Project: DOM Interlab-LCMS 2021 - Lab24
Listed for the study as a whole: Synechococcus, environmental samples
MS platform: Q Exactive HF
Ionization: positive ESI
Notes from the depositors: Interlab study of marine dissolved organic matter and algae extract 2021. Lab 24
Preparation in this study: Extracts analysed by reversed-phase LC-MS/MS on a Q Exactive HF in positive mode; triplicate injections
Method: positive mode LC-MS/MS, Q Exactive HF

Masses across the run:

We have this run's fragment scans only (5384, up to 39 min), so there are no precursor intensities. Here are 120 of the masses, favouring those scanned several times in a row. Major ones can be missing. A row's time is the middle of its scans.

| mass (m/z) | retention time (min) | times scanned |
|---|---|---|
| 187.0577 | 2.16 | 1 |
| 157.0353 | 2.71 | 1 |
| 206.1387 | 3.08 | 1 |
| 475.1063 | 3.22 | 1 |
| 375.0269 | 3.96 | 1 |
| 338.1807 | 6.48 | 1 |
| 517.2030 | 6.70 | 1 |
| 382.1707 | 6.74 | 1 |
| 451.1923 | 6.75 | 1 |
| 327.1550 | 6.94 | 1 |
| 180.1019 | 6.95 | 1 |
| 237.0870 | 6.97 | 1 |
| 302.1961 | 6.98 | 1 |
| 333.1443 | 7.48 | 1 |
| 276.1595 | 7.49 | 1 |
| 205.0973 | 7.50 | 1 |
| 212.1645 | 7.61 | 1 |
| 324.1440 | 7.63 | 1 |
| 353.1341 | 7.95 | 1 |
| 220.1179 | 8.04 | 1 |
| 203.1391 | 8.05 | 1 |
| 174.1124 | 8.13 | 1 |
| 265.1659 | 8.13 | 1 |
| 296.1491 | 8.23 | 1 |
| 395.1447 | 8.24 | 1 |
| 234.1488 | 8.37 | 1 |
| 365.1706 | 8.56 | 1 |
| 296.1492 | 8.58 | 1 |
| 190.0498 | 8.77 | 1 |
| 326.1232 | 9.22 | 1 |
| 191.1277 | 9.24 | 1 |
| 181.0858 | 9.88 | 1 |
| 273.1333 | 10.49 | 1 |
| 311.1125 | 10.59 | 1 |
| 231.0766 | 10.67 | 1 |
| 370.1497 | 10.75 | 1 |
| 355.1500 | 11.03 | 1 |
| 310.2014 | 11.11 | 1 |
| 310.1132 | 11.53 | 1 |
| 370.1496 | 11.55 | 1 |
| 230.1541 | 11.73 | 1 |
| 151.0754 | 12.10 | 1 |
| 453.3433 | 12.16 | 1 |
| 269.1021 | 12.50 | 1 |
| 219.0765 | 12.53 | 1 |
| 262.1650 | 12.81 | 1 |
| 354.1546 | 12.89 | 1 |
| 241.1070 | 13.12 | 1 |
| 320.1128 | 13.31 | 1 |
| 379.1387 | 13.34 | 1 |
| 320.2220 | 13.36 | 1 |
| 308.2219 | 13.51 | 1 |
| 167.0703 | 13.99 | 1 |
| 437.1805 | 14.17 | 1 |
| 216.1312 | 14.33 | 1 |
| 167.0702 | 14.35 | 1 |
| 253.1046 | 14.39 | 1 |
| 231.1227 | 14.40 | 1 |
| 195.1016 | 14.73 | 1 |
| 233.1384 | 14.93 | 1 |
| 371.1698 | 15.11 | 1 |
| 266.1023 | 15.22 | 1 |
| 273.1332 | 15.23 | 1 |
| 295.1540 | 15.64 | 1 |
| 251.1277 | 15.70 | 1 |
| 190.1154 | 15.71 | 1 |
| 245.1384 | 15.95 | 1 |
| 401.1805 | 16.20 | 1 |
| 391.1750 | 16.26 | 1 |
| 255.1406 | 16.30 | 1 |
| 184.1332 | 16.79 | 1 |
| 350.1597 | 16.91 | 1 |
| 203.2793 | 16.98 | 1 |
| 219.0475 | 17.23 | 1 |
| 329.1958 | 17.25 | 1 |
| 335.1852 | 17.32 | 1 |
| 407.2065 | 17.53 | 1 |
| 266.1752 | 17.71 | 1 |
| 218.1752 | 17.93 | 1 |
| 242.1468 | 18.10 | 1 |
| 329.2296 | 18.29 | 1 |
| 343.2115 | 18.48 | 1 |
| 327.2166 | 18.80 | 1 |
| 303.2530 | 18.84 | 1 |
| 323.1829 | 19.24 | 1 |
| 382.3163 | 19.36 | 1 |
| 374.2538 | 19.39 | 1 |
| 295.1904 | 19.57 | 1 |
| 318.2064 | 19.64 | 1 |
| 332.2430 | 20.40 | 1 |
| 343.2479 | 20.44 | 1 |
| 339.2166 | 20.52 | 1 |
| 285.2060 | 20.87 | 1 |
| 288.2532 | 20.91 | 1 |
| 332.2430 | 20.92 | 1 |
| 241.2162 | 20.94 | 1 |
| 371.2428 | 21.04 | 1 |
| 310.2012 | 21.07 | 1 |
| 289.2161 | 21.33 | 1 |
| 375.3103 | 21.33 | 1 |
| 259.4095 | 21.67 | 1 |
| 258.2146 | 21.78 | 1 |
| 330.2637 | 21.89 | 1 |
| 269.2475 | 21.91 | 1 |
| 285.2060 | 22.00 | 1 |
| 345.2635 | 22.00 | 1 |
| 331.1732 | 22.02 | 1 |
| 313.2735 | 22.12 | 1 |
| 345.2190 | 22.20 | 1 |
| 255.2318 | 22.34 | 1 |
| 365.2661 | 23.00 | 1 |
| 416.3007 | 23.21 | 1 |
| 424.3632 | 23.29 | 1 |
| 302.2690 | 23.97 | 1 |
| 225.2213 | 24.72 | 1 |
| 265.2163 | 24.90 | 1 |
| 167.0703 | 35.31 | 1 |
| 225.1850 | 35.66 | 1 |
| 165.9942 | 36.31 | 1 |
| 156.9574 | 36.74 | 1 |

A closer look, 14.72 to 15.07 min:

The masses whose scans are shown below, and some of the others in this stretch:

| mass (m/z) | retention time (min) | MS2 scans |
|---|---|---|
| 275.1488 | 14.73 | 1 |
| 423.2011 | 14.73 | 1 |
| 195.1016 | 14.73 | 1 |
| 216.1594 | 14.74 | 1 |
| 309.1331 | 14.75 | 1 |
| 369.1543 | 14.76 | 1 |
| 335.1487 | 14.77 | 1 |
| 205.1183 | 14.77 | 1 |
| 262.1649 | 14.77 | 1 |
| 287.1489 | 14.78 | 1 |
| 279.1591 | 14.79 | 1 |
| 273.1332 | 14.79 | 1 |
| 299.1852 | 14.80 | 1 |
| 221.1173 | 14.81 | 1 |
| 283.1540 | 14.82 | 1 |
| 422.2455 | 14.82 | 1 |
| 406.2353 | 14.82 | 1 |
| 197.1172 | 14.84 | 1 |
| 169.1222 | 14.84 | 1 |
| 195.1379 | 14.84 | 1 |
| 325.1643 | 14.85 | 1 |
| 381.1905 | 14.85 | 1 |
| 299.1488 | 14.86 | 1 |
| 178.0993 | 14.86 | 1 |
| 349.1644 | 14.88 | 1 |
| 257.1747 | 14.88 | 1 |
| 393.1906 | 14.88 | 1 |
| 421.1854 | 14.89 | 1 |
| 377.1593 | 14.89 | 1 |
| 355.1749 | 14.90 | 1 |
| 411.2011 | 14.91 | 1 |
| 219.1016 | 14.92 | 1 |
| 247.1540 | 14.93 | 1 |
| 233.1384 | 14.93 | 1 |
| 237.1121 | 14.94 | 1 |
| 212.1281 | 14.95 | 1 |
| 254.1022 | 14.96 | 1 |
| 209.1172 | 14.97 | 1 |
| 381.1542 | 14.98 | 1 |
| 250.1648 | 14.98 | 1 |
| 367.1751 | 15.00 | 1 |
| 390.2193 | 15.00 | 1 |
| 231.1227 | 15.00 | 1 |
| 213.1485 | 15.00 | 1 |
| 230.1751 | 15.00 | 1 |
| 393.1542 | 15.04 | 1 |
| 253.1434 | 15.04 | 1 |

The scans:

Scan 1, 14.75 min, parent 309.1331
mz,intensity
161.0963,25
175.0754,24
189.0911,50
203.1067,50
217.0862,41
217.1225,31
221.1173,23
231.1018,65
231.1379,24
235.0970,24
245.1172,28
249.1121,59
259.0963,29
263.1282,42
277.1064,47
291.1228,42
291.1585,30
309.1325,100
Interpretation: Assigned product ions: 249.1121 C14H17O4+, 231.1018 C14H15O3+. Ion formula C16H21O6+; adduct and structure open. Estimated probability 1.00.

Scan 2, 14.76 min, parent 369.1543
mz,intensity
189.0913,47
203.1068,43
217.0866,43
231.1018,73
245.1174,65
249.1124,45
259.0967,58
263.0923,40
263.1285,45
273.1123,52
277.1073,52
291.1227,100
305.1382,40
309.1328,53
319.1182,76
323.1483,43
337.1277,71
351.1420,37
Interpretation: Fragments: 319.1182 C17H19O6+, 291.1227 C16H19O5+, 231.1018 C14H15O3+. Ion C18H25O8+, likely [M+H]+ of C18H24O8; structure open. Estimated probability 0.87.

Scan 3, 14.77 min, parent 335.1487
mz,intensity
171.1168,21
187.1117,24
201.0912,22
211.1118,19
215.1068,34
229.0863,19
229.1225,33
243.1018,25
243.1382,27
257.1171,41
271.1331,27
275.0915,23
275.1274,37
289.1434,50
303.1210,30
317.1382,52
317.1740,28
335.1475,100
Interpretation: Fragments: 317.1382 C18H21O5+, 289.1434 C17H21O4+. Ion formula C18H23O6+; adduct and structure open. Estimated probability 1.00.

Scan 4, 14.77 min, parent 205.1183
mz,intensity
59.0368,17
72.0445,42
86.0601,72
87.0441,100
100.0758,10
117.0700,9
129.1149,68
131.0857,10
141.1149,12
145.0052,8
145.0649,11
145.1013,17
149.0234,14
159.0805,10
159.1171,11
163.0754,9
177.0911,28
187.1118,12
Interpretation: Assigned ions: 87.0441 C4H7O2+, 86.0601 C4H8NO+. Ion C8H17N2O4+, likely [M+H]+ of C8H16N2O4; structure open. Estimated probability 0.92.
Structure candidates for C8H16N2O4 [M+H]+, most likely first:
0.37 (8-amino-8-oxooctyl) nitrate, NC(=O)CCCCCCCO[N+](=O)[O-]
0.63 not listed

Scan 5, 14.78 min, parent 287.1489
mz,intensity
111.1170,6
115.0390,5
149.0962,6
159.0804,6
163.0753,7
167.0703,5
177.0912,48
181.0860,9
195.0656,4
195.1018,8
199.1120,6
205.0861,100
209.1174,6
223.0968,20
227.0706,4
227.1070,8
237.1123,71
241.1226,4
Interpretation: Fragment formulas: 237.1123 C13H17O4+, 205.0861 C12H13O3+. Ion C14H23O6+, likely [M+H]+ of C14H22O6; structure open. Estimated probability 0.97.

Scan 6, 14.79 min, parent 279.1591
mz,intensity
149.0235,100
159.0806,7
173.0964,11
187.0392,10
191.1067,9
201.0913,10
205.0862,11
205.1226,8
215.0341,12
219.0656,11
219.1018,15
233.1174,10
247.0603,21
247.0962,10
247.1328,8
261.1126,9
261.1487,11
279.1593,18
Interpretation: Fragments: 219.1018 C13H15O3+, 205.0862 C12H13O3+, 173.0964 C12H13O+, 149.0235 C8H5O3+. Ion formula C16H23O4+; adduct and structure open. Estimated probability 1.00.
Structure candidates for C16H22O4 [M+H]+, most likely first:
0.20 Dibutyl phthalate, CCCCOC(=O)c1ccccc1C(=O)OCCCC
0.05 Octyl hydrogen phthalate, CCCCCCCCOC(=O)c1ccccc1C(=O)O
0.04 Diisobutyl phthalate, CC(C)COC(=O)c1ccccc1C(=O)OCC(C)C
0.71 not listed

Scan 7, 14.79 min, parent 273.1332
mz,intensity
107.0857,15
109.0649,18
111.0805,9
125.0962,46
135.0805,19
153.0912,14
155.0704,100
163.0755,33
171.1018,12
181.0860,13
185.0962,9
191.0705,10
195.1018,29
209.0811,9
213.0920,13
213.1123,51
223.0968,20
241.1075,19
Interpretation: Fragment formulas: 223.0968 C12H15O4+, 213.1123 C11H17O4+, 195.1018 C11H15O3+, 163.0755 C10H11O2+, 155.0704 C8H11O3+, 125.0962 C8H13O+. Ion C13H21O6+, likely [M+H]+ of C13H20O6; structure open. Estimated probability 0.85.

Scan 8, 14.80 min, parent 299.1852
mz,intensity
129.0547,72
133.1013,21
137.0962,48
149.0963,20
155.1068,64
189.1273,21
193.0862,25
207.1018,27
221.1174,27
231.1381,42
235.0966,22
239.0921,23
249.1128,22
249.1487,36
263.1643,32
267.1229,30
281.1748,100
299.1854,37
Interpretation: Fragment formulas: 281.1748 C16H25O4+, 129.0547 C6H9O3+. Tentative composition C16H27O5+. Estimated probability 0.89.

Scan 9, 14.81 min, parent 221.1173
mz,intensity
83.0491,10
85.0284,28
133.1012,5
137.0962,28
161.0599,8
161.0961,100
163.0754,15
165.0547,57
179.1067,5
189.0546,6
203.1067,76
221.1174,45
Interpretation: Assigned product ions: 203.1067 C13H15O2+, 165.0547 C9H9O3+, 163.0754 C10H11O2+, 161.0961 C11H13O+, 137.0962 C9H13O+, 85.0284 C4H5O2+. Ion formula C13H17O3+; adduct and structure open. Estimated probability 1.00.

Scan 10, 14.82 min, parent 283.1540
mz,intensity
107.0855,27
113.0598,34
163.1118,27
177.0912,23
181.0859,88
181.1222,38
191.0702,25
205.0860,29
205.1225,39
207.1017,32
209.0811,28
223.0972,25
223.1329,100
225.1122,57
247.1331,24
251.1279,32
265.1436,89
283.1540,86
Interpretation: Peaks explained: 265.1436 C15H21O4+, 223.1329 C13H19O3+, 181.0859 C10H13O3+. Ion formula C15H23O5+; adduct and structure open. Estimated probability 1.00.

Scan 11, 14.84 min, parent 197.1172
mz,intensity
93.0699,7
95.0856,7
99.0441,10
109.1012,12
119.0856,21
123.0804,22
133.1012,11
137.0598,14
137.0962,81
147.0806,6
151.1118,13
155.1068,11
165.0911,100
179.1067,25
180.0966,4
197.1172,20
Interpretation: Assigned ions: 165.0911 C10H13O2+, 137.0962 C9H13O+. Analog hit: Methyl jasmonate | CCC=CCC1C(=O)CCC1CC(=O)OC | [M+H]+ | delta -28.0313 | -C2H4. 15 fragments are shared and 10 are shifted. Likely C11H16O3, observed as [M+H]+. The link is tentative.

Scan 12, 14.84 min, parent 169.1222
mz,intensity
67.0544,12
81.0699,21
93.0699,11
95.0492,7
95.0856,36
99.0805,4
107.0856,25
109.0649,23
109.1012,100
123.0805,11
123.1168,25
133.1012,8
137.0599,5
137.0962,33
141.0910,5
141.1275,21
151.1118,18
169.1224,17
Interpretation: Assigned ions: 137.0962 C9H13O+, 109.1012 C8H13+, 95.0856 C7H11+. Ion formula C10H17O2+; adduct and structure open. Estimated probability 1.00.

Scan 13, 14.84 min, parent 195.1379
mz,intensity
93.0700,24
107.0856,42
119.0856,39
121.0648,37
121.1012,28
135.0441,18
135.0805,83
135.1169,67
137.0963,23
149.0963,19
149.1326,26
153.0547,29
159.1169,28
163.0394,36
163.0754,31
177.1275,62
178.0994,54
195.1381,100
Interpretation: Fragments: 135.1169 C10H15+, 135.0805 C9H11O+. Ion formula C12H19O2+; adduct and structure open. Estimated probability 1.00.

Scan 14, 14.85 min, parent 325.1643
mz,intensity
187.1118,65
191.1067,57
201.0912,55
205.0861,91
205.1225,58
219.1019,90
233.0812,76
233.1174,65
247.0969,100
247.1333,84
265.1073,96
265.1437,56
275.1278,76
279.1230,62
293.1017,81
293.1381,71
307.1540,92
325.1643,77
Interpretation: Assigned ions: 307.1540 C17H23O5+, 265.1073 C14H17O5+, 247.0969 C14H15O4+. Ion C17H25O6+, likely [M+H]+ of C17H24O6; structure open. Estimated probability 0.85.

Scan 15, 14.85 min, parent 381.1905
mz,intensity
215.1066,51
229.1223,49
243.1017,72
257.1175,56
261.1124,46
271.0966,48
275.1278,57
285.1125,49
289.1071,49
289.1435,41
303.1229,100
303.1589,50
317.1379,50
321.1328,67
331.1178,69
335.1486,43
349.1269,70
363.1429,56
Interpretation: Assigned product ions: 321.1328 C17H21O6+, 317.1379 C18H21O5+, 303.1589 C18H23O4+, 303.1229 C17H19O5+, 275.1278 C16H19O4+, 215.1066 C14H15O2+. Ion C20H29O7+, likely [M+H]+ of C20H28O7; structure open. Estimated probability 0.94.

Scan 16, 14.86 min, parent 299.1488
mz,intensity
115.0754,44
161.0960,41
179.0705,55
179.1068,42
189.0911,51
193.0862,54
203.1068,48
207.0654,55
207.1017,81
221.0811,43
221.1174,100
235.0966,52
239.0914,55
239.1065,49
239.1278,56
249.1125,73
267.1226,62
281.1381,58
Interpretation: Assigned product ions: 267.1226 C14H19O5+, 249.1125 C14H17O4+, 221.1174 C13H17O3+, 207.1017 C12H15O3+. Ion C15H23O6+, likely [M+H]+ of C15H22O6; structure open. Estimated probability 0.93.

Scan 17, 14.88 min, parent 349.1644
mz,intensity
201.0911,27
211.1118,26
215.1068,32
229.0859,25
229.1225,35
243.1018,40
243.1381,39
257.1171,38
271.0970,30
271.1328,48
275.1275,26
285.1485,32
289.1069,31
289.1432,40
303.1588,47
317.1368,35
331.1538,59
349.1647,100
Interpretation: Peaks explained: 331.1538 C19H23O5+, 303.1588 C18H23O4+, 289.1432 C17H21O4+, 271.1328 C17H19O3+, 243.1381 C16H19O2+, 243.1018 C15H15O3+. Ion formula C19H25O6+; adduct and structure open. Estimated probability 1.00.

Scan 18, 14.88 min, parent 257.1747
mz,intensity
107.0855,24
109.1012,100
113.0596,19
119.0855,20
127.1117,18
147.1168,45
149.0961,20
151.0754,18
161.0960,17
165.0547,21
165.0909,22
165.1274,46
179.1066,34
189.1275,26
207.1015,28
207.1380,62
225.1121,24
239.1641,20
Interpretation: Fragment formulas: 207.1380 C13H19O2+, 165.1274 C11H17O+, 147.1168 C11H15+, 109.1012 C8H13+. Ion formula C14H25O4+; adduct and structure open. Estimated probability 1.00.

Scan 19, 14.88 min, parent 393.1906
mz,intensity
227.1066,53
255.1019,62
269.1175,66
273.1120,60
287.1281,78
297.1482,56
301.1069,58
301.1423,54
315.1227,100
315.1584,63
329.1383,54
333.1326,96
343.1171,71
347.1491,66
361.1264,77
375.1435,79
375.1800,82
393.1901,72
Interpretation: Assigned product ions: 375.1800 C21H27O6+, 347.1491 C19H23O6+, 333.1326 C18H21O6+, 315.1584 C19H23O4+, 315.1227 C18H19O5+, 287.1281 C17H19O4+. Ion formula C21H29O7+; adduct and structure open. Estimated probability 0.98.

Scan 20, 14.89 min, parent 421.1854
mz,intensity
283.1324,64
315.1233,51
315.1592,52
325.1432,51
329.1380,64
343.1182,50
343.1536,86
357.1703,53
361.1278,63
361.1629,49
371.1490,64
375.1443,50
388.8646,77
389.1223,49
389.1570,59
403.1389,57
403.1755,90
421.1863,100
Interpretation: Assigned ions: 403.1755 C22H27O7+, 371.1490 C21H23O6+, 361.1278 C19H21O7+, 343.1536 C20H23O5+, 329.1380 C19H21O5+, 283.1324 C18H19O3+. Ion C22H29O8+, likely [M+H]+ of C22H28O8; structure open. Estimated probability 0.93.

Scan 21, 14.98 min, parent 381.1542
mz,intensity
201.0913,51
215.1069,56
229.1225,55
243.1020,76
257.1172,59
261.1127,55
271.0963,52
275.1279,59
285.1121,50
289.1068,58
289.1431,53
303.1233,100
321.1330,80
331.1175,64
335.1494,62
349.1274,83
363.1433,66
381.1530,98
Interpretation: Fragment formulas: 363.1433 C19H23O7+, 349.1274 C18H21O7+, 331.1175 C18H19O6+, 321.1330 C17H21O6+, 303.1233 C17H19O5+, 243.1020 C15H15O3+. Ion C19H25O8+, likely [M+H]+ of C19H24O8; structure open. Estimated probability 0.94.

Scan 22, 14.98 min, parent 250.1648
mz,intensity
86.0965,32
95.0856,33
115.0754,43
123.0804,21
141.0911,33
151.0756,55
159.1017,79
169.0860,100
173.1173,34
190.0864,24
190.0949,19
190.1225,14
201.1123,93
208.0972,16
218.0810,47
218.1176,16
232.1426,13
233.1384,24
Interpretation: Fragment formulas: 201.1123 C10H17O4+, 169.0860 C9H13O3+. Ion formula C11H24NO5+; adduct and structure open. Estimated probability 1.00.

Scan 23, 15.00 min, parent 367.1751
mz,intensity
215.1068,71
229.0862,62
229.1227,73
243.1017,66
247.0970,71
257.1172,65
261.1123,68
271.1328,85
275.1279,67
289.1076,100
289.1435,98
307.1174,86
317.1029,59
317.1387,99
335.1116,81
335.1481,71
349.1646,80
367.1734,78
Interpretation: Assigned ions: 349.1646 C19H25O6+, 317.1387 C18H21O5+, 307.1174 C16H19O6+, 289.1435 C17H21O4+, 289.1076 C16H17O5+, 271.1328 C17H19O3+. Ion C19H27O7+, likely [M+H]+ of C19H26O7; structure open. Estimated probability 0.94.

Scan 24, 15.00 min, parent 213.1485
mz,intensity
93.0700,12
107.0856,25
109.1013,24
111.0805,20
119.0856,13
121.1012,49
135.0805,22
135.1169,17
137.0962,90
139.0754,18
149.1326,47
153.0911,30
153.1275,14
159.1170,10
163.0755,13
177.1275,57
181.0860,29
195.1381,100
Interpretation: Assigned ions: 195.1381 C12H19O2+, 137.0962 C9H13O+. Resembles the [M+H]+ spectrum of gamma-Decalactone (CCCCCCC1CCC(=O)O1, m/z 171.1380); the precursor differs by +C2H2O. (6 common, 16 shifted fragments) Ion C12H21O3+, neutral C12H20O3. Treat the relationship as a lead only.

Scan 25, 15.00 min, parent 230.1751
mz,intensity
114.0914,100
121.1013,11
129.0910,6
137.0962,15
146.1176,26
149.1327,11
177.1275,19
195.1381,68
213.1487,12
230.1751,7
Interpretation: Peaks explained: 213.1487 C12H21O3+, 195.1381 C12H19O2+, 177.1275 C12H17O+, 146.1176 C7H16NO2+, 137.0962 C9H13O+, 114.0914 C6H12NO+. Ion formula C12H24NO3+; adduct and structure open. Estimated probability 1.00.

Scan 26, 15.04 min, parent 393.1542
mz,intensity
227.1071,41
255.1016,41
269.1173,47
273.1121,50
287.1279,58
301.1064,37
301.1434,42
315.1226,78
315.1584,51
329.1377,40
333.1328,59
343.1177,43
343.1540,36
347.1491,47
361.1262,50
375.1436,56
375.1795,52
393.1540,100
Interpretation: Assigned product ions: 375.1436 C20H23O7+, 333.1328 C18H21O6+, 315.1226 C18H19O5+, 287.1279 C17H19O4+. Ion C20H25O8+, likely [M+H]+ of C20H24O8; structure open. Estimated probability 0.88.

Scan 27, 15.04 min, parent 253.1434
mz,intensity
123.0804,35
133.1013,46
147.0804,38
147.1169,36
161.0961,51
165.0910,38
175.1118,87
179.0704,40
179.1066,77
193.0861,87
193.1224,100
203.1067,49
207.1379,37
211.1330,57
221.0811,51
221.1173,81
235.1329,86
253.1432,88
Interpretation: Assigned ions: 235.1329 C14H19O3+, 221.1173 C13H17O3+, 193.1224 C12H17O2+, 193.0861 C11H13O3+, 179.1066 C11H15O2+, 175.1118 C12H15O+. Ion C14H21O4+, likely [M+H]+ of C14H20O4; structure open. Estimated probability 0.78.

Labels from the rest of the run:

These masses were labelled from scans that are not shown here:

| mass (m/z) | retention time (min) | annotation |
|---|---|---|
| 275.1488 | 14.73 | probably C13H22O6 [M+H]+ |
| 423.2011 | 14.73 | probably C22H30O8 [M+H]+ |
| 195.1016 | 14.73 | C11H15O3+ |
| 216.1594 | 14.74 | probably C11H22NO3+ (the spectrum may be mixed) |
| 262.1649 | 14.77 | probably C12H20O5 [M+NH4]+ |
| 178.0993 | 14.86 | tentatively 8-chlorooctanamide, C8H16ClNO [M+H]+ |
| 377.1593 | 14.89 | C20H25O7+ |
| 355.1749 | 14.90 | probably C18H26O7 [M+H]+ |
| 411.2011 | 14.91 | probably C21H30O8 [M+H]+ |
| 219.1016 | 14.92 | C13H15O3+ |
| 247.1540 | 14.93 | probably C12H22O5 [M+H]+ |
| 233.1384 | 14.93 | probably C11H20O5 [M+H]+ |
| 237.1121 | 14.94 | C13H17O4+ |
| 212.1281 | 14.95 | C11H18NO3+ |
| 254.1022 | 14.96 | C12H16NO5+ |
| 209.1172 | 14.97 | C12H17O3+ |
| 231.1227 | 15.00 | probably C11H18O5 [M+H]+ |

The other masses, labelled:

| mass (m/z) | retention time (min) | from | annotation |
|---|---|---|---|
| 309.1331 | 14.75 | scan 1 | C16H21O6+ |
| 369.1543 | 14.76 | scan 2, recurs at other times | probably C18H24O8 [M+H]+ (perhaps background, or a peak's tail) |
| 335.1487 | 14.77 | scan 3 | C18H23O6+ |
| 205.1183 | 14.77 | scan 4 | probably C8H16N2O4 [M+H]+ |
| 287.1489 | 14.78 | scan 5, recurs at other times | probably C14H22O6 [M+H]+ (perhaps background, or a peak's tail) |
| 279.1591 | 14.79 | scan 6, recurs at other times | C16H23O4+ (perhaps background, or a peak's tail) |
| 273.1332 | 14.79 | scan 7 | probably C13H20O6 [M+H]+ |
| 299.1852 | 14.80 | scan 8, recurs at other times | tentatively C16H27O5+ (perhaps background, or a peak's tail) |
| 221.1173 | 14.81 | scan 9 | C13H17O3+ |
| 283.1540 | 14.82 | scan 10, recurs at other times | C15H23O5+ (perhaps background, or a peak's tail) |
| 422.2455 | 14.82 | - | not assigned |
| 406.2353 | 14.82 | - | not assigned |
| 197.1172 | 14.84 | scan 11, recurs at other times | probably C11H16O3 [M+H]+ (perhaps background, or a peak's tail) |
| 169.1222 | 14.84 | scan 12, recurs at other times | C10H17O2+ (perhaps background, or a peak's tail) |
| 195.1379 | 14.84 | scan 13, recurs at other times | C12H19O2+ (perhaps background, or a peak's tail) |
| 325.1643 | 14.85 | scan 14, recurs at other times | probably C17H24O6 [M+H]+ (perhaps background, or a peak's tail) |
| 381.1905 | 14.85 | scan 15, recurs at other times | probably C20H28O7 [M+H]+ (perhaps background, or a peak's tail) |
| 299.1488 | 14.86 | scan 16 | probably C15H22O6 [M+H]+ |
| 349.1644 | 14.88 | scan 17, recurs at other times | C19H25O6+ (perhaps background, or a peak's tail) |
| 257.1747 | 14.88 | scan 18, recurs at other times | C14H25O4+ (perhaps background, or a peak's tail) |
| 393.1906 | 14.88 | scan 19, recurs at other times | C21H29O7+ (perhaps background, or a peak's tail) |
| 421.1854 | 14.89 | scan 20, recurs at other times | probably C22H28O8 [M+H]+ (perhaps background, or a peak's tail) |
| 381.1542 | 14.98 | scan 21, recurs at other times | probably C19H24O8 [M+H]+ (perhaps background, or a peak's tail) |
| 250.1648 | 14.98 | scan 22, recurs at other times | C11H24NO5+ (perhaps background, or a peak's tail) |
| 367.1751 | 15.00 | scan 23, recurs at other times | probably C19H26O7 [M+H]+ (perhaps background, or a peak's tail) |
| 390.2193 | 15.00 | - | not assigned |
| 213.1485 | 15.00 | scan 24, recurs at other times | probably C12H20O3 [M+H]+ (perhaps background, or a peak's tail) |
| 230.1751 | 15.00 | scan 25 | C12H24NO3+ |
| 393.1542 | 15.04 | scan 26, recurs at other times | probably C20H24O8 [M+H]+ (perhaps background, or a peak's tail) |
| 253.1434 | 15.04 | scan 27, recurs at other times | probably C14H20O4 [M+H]+ (perhaps background, or a peak's tail) |